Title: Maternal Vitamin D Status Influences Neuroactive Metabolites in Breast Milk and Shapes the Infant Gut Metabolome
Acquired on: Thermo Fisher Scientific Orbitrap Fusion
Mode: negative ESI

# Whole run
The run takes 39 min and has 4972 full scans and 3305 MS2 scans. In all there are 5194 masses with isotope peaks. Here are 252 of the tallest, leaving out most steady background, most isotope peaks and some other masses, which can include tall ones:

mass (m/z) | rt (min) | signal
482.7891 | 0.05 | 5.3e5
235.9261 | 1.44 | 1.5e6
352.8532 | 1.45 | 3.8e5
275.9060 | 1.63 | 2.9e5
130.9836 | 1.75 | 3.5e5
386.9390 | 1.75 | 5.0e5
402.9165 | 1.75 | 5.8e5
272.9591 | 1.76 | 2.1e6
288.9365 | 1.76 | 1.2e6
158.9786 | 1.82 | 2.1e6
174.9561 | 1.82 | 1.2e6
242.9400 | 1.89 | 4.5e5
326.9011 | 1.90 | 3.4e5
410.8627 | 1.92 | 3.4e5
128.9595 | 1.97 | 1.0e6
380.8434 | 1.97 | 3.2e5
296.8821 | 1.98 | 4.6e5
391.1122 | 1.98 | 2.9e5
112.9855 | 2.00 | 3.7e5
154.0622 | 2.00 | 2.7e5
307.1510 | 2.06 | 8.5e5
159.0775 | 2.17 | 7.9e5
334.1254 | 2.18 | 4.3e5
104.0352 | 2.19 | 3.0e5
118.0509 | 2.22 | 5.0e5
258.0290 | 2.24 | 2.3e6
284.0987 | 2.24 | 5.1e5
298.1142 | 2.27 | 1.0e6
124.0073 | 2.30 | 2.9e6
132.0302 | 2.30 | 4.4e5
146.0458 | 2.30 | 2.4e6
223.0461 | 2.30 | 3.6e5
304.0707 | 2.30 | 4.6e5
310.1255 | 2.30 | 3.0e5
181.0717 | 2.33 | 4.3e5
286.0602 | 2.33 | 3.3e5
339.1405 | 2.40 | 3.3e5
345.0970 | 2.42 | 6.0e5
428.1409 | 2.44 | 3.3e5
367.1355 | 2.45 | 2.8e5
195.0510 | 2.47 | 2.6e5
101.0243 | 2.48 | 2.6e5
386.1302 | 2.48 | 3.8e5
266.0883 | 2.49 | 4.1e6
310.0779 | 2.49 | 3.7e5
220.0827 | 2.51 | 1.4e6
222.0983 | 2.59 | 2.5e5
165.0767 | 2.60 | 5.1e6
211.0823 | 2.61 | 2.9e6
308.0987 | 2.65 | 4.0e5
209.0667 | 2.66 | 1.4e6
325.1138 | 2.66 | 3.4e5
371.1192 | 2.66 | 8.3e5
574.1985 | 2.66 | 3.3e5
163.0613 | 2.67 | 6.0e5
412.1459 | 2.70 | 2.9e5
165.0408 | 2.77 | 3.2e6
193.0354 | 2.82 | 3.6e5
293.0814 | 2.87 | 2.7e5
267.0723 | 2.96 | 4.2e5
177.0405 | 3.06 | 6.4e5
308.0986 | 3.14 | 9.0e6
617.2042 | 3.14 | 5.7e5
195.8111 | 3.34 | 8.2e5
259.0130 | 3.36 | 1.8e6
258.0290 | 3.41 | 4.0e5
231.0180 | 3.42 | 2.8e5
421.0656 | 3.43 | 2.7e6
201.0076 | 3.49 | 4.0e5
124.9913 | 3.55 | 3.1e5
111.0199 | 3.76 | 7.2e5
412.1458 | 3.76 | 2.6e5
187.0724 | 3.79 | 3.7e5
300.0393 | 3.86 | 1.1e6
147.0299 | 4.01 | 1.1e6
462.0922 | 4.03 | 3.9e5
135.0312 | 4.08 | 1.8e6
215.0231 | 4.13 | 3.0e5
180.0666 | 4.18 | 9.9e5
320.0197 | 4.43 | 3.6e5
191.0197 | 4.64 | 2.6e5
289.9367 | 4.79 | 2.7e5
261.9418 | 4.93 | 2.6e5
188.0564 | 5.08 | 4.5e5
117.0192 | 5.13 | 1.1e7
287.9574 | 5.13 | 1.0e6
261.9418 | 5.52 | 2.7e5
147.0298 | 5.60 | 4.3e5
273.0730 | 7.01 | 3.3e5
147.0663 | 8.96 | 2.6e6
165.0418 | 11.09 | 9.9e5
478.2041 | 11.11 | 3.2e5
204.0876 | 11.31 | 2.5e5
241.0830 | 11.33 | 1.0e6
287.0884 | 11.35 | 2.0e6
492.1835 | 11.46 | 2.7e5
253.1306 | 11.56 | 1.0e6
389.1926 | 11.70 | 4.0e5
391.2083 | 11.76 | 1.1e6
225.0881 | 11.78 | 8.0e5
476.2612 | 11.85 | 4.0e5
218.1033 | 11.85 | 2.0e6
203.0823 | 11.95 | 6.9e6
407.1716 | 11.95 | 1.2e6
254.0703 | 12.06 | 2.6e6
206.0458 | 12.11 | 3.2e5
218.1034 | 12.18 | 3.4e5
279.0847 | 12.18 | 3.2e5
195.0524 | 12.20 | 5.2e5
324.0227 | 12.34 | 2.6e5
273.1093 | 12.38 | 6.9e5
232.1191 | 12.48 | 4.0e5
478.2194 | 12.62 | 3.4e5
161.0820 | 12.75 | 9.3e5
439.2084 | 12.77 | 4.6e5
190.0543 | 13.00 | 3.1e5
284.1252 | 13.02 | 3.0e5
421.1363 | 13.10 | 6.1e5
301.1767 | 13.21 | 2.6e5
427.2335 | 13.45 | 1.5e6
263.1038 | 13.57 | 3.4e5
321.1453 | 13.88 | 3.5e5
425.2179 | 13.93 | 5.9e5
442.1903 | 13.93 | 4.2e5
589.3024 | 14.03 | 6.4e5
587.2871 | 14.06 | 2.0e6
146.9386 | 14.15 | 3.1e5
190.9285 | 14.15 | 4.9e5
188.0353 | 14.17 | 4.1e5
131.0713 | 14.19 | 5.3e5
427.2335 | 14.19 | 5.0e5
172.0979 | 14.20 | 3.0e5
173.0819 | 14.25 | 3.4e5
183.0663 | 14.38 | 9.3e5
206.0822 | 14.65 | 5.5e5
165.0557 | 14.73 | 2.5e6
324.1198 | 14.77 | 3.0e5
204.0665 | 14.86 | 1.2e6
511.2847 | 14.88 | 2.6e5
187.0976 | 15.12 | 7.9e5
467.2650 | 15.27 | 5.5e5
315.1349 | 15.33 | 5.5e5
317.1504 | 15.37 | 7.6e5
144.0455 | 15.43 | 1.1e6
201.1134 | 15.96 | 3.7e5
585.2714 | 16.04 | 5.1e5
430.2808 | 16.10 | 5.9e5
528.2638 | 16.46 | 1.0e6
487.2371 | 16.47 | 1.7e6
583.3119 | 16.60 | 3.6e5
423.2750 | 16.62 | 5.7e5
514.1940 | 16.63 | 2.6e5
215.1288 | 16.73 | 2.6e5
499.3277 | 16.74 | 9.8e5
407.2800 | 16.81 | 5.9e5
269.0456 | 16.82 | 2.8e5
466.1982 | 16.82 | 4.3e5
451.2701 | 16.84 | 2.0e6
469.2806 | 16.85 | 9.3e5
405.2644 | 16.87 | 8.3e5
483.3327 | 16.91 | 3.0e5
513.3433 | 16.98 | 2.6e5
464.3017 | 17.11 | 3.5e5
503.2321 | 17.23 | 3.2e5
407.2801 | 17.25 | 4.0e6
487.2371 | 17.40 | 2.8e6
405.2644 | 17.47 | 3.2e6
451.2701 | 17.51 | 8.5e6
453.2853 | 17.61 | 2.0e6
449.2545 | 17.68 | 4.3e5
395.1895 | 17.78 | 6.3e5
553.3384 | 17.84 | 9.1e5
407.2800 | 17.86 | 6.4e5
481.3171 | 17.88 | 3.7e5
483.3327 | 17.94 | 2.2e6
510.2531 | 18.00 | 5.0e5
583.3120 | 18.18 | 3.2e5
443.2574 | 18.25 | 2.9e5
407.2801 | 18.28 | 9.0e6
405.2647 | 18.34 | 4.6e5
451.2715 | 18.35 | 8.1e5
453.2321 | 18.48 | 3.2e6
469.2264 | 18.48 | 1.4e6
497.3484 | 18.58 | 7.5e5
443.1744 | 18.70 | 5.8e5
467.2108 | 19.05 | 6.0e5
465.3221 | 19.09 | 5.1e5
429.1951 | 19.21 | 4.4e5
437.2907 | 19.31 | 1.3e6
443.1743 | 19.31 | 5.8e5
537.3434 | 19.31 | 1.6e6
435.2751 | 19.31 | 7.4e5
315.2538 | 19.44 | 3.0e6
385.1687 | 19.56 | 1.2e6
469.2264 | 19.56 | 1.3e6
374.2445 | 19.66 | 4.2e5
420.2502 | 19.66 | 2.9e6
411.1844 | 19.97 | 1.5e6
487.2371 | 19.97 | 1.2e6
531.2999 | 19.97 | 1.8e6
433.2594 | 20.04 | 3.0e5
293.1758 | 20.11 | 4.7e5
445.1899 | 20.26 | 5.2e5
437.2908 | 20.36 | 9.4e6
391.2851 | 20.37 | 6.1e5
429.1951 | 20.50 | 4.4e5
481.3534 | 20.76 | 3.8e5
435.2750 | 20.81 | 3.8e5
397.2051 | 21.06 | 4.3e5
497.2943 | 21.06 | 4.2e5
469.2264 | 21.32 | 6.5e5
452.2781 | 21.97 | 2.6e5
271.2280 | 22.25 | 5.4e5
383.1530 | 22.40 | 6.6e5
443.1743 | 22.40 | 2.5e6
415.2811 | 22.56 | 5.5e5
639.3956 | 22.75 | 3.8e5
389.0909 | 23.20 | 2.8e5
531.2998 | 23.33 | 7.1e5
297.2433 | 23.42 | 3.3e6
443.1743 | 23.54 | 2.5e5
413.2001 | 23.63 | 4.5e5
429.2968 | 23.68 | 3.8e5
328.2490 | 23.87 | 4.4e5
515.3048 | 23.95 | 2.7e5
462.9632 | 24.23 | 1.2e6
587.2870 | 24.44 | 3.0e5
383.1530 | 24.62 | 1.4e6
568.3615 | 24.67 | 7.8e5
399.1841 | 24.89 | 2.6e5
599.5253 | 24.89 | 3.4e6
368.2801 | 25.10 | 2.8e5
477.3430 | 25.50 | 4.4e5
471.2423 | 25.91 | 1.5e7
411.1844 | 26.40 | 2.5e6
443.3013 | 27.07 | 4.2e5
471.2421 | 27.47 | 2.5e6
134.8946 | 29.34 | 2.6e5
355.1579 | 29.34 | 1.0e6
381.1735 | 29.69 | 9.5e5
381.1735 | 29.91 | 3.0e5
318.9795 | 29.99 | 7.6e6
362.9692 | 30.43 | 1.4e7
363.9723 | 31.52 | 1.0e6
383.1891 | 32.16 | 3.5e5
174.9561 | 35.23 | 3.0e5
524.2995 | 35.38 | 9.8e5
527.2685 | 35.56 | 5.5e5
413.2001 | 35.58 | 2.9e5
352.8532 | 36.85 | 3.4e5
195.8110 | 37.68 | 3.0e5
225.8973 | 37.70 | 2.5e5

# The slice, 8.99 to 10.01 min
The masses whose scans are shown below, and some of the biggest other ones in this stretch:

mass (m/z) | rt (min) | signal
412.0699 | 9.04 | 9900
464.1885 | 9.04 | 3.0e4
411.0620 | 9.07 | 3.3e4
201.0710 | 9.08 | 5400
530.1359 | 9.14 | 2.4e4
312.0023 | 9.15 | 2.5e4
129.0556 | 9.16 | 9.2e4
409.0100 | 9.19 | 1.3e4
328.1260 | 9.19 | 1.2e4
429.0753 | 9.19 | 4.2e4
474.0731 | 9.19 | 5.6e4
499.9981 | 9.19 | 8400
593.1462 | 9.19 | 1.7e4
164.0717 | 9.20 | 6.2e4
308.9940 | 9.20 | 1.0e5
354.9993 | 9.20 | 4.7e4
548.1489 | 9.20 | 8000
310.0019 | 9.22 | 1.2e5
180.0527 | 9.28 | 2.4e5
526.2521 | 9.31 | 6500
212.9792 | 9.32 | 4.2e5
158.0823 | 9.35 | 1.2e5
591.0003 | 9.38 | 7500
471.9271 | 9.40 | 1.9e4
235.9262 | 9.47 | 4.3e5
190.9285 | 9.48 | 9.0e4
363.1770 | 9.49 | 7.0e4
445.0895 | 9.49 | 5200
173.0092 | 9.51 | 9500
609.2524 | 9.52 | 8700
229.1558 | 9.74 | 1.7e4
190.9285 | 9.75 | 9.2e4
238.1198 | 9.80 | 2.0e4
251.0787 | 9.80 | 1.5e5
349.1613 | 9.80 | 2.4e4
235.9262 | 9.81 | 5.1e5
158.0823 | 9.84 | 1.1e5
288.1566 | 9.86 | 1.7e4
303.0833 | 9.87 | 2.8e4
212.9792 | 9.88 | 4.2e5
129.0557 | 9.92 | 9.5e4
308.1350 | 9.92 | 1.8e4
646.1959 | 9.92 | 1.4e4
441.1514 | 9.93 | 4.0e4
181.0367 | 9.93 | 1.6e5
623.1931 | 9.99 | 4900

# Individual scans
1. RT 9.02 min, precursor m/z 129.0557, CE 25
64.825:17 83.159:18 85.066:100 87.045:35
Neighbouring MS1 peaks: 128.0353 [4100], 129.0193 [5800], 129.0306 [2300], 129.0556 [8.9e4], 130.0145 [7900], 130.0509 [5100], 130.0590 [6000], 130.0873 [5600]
Ion C6H9O3-, likely [M-H]- of C6H10O3; structure open. This scan alone may not settle the call.
Annotated peaks: 87.045 C4H7O2-; 85.066 C5H9O-
Candidates for C6H10O3 [M-H]-, with the chance of each: 12% 4-hydroxyhex-2-enoic acid, CCC(O)C=CC(=O)O; 88% other

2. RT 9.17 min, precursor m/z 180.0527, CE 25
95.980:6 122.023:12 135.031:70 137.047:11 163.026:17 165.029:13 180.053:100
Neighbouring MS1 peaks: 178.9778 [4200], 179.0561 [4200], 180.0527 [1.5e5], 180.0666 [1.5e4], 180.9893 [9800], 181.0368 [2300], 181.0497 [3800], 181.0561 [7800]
Ion C6H6N5O2-, likely [M-H]- of C6H7N5O2; structure open.
Annotated peaks: 180.053 C6H6N5O2- precursor; 165.029 C5H3N5O2-•; 137.047 C5H5N4O-; 135.031 C5H3N4O-; 122.023 C4H2N4O-•
Candidates for C6H7N5O2 [M-H]-, with the chance of each: 11% 2-imino-7-methyl-3H-purine-6,8-diol, Cn1c(=O)[nH]c2[nH]c(N)nc(=O)c21; 11% 2-amino-9-methyl-1,7-dihydropurine-6,8-dione, Cn1c(=O)[nH]c2c(=O)[nH]c(N)nc21; 8% 2-amino-3-methyl-7,9-dihydropurine-6,8-dione, Cn1c(N)nc(=O)c2[nH]c(=O)[nH]c21; 8% Cn1c(=O)[nH]c2c(N)[nH]c(=O)nc21; 4% 2-amino-4a,5,7,8-tetrahydropteridine-4,6-dione, NC1=NC(=O)C2NC(=O)CNC2=N1; 58% other

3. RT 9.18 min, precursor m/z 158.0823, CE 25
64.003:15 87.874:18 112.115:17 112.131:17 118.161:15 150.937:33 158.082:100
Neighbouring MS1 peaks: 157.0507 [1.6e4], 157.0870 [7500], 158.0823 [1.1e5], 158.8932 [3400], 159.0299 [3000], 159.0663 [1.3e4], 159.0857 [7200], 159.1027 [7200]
Ion formula probably C7H12NO3-. Much of the strong signal is not assigned to this ion.

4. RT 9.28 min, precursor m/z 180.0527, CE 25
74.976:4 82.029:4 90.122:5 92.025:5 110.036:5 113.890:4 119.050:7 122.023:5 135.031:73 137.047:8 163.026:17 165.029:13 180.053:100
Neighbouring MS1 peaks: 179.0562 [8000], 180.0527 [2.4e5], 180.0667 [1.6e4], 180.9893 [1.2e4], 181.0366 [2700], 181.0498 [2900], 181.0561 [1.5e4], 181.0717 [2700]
Ion C6H6N5O2-, likely [M-H]- of C6H7N5O2; structure open. Class: Imidazopyrimidines.
Annotated peaks: 180.053 C6H6N5O2- precursor; 165.029 C5H3N5O2-•; 137.047 C5H5N4O-; 135.031 C5H3N4O-; 110.036 C4H4N3O-; 92.025 C4H2N3-; 82.029 C4H4NO-
Candidates for C6H7N5O2 [M-H]-, with the chance of each: 11% 2-imino-7-methyl-3H-purine-6,8-diol, Cn1c(=O)[nH]c2[nH]c(N)nc(=O)c21; 11% 2-amino-9-methyl-1,7-dihydropurine-6,8-dione, Cn1c(=O)[nH]c2c(=O)[nH]c(N)nc21; 8% 2-amino-3-methyl-7,9-dihydropurine-6,8-dione, Cn1c(N)nc(=O)c2[nH]c(=O)[nH]c21; 8% Cn1c(=O)[nH]c2c(N)[nH]c(=O)nc21; 4% 2-amino-4a,5,7,8-tetrahydropteridine-4,6-dione, NC1=NC(=O)C2NC(=O)CNC2=N1; 58% other

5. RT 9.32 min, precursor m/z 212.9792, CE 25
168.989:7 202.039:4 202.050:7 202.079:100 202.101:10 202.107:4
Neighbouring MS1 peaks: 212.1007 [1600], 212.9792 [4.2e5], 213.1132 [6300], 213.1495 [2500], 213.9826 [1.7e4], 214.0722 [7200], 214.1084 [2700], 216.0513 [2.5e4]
The ion is C4F7O2-. Much of the strong signal is not assigned to this ion.

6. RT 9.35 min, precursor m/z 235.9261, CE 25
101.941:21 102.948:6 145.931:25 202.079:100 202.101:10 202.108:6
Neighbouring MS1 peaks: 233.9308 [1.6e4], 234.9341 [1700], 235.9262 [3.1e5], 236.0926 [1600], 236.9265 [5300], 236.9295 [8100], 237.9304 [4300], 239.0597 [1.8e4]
Likely inorganic or metal-containing ion.

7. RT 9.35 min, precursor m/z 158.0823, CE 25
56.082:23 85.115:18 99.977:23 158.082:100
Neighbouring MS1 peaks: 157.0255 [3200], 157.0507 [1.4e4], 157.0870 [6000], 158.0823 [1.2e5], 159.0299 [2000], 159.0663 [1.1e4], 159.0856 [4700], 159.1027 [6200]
Ion formula probably C7H12NO3-.

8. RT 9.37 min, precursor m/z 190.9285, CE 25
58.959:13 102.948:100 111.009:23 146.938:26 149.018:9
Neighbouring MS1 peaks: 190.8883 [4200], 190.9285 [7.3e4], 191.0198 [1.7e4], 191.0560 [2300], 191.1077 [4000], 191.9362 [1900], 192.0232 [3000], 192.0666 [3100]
Likely inorganic or metal-containing ion.

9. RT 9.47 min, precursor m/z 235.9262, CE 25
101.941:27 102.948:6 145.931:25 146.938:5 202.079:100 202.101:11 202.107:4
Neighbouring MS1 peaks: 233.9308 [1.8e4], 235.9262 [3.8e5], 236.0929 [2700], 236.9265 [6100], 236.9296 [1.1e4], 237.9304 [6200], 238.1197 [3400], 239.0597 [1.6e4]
Likely inorganic or metal-containing ion.

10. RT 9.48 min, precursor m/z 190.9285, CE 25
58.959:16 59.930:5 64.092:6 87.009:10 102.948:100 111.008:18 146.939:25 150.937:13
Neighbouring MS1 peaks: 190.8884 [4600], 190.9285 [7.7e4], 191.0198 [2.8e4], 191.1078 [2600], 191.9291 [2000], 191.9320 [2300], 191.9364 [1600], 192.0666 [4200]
Likely inorganic or metal-containing ion.

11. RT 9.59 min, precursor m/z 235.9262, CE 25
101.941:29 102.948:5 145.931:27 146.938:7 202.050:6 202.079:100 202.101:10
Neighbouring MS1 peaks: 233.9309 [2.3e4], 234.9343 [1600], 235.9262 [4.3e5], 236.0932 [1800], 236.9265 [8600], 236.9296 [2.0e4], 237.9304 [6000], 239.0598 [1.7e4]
Likely inorganic or metal-containing ion.

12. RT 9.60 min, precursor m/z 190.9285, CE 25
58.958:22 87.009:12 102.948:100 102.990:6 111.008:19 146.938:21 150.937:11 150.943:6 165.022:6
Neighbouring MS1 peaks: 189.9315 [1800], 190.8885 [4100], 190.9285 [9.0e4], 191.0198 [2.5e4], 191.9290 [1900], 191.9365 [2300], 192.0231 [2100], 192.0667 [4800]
Likely inorganic or metal-containing ion.

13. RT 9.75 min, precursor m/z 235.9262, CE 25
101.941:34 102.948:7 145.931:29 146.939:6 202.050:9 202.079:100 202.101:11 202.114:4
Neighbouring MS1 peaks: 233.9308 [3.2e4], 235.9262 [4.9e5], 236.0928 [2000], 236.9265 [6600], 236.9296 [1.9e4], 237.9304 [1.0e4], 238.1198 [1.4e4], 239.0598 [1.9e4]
Likely inorganic or metal-containing ion.

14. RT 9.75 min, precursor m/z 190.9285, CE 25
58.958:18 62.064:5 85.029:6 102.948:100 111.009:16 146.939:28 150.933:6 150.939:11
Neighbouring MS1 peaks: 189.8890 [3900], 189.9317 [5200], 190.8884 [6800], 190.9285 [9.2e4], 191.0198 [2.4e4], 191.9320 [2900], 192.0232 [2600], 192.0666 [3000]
Likely inorganic or metal-containing ion.

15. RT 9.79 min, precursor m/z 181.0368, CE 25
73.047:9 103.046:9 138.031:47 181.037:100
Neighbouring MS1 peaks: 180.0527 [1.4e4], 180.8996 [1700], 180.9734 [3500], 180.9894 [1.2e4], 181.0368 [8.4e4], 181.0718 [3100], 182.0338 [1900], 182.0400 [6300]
Ion C6H5N4O3-, likely [M-H]- of C6H6N4O3; structure open.
Annotated peaks: 181.037 C6H5N4O3- precursor; 138.031 C5H4N3O2-

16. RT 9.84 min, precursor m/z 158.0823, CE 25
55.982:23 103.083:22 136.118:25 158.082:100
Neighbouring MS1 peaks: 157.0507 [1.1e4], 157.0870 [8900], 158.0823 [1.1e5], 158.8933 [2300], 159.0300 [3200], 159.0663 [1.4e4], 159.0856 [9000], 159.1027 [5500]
Ion formula probably C7H12NO3-.

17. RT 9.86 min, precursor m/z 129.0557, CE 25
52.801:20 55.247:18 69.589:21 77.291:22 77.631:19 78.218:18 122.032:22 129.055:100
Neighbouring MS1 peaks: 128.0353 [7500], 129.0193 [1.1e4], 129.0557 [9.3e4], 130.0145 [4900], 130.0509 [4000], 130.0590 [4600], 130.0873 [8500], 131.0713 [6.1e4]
The ion is C6H9O3-. This scan alone may not settle the call. Much of the strong signal is not assigned to this ion.

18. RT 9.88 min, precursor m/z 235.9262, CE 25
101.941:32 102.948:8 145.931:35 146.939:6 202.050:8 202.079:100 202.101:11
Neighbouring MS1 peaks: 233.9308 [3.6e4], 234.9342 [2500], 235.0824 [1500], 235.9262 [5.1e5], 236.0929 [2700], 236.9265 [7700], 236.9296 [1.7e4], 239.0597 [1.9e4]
Likely inorganic or metal-containing ion.

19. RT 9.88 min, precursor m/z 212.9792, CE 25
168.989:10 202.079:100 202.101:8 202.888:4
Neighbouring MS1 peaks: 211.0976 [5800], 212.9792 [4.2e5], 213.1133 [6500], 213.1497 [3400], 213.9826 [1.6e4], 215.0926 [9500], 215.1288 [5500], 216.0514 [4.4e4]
The ion is C4F7O2-. Much of the strong signal is not assigned to this ion.

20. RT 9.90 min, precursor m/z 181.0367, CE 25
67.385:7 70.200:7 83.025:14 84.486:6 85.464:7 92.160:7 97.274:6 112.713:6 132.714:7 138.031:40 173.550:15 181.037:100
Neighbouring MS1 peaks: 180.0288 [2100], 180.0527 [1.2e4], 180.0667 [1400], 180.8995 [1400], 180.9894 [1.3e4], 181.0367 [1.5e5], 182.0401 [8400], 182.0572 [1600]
[M-H]- of C6H6N4O3; a weak lead is 1-methyluric acid, Cn1c(=O)[nH]c2[nH]c(=O)[nH]c2c1=O or something close to it.

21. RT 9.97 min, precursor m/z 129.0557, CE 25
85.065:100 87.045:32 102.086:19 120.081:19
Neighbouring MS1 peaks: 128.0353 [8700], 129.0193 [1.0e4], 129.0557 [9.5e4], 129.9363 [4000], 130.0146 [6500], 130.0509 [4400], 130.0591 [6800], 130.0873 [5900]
Ion C6H9O3-, likely [M-H]- of C6H10O3; structure open.
Annotated peaks: 87.045 C4H7O2-; 85.065 C5H9O-
Candidates for C6H10O3 [M-H]-, with the chance of each: 5% 3-Oxohexanoic acid, CCCC(=O)CC(=O)O; 5% 4-hydroxy-2-methylpent-4-enoic acid, C=C(O)CC(C)C(=O)O; 90% other

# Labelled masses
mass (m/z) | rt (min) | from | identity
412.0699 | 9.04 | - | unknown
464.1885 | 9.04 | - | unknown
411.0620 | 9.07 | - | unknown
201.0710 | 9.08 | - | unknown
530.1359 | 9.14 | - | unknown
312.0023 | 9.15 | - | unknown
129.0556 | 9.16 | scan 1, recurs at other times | probably C6H10O3 [M-H]- (perhaps background, or a peak's tail)
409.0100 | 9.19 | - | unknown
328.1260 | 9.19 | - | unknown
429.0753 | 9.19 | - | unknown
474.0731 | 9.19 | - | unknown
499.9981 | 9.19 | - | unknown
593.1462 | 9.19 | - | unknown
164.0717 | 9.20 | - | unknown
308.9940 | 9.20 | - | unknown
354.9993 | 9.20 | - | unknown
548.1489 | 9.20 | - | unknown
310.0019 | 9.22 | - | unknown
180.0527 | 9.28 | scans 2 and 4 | probably C6H7N5O2 [M-H]-
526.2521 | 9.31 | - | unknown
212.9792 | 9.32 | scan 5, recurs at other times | probably C4F7O2- (the spectrum may be mixed) (perhaps background, or a peak's tail)
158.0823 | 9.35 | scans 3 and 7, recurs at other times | tentatively C7H12NO3- (the spectrum may be mixed) (perhaps background, or a peak's tail)
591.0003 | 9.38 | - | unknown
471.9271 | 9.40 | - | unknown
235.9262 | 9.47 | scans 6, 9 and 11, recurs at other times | probably an inorganic or metal-containing ion (perhaps background, or a peak's tail)
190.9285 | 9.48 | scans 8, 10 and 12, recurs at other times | probably an inorganic or metal-containing ion (perhaps background, or a peak's tail)
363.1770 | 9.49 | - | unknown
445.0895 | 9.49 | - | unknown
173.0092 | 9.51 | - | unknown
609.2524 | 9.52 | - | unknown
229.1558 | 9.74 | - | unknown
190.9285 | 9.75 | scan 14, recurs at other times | probably an inorganic or metal-containing ion (perhaps background, or a peak's tail)
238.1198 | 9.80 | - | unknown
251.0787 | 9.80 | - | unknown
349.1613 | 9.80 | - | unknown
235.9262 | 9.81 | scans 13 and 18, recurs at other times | probably an inorganic or metal-containing ion (perhaps background, or a peak's tail)
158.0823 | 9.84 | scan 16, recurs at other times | tentatively C7H12NO3- (perhaps background, or a peak's tail)
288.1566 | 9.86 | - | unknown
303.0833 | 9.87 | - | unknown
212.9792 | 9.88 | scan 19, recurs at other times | probably C4F7O2- (the spectrum may be mixed) (perhaps background, or a peak's tail)
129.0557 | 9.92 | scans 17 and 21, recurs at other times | probably C6H10O3 [M-H]- (perhaps background, or a peak's tail)
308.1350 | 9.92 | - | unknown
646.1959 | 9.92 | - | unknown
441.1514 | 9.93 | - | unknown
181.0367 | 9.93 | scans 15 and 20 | tentatively 1-methyluric acid or an isomer, C6H6N4O3 [M-H]-
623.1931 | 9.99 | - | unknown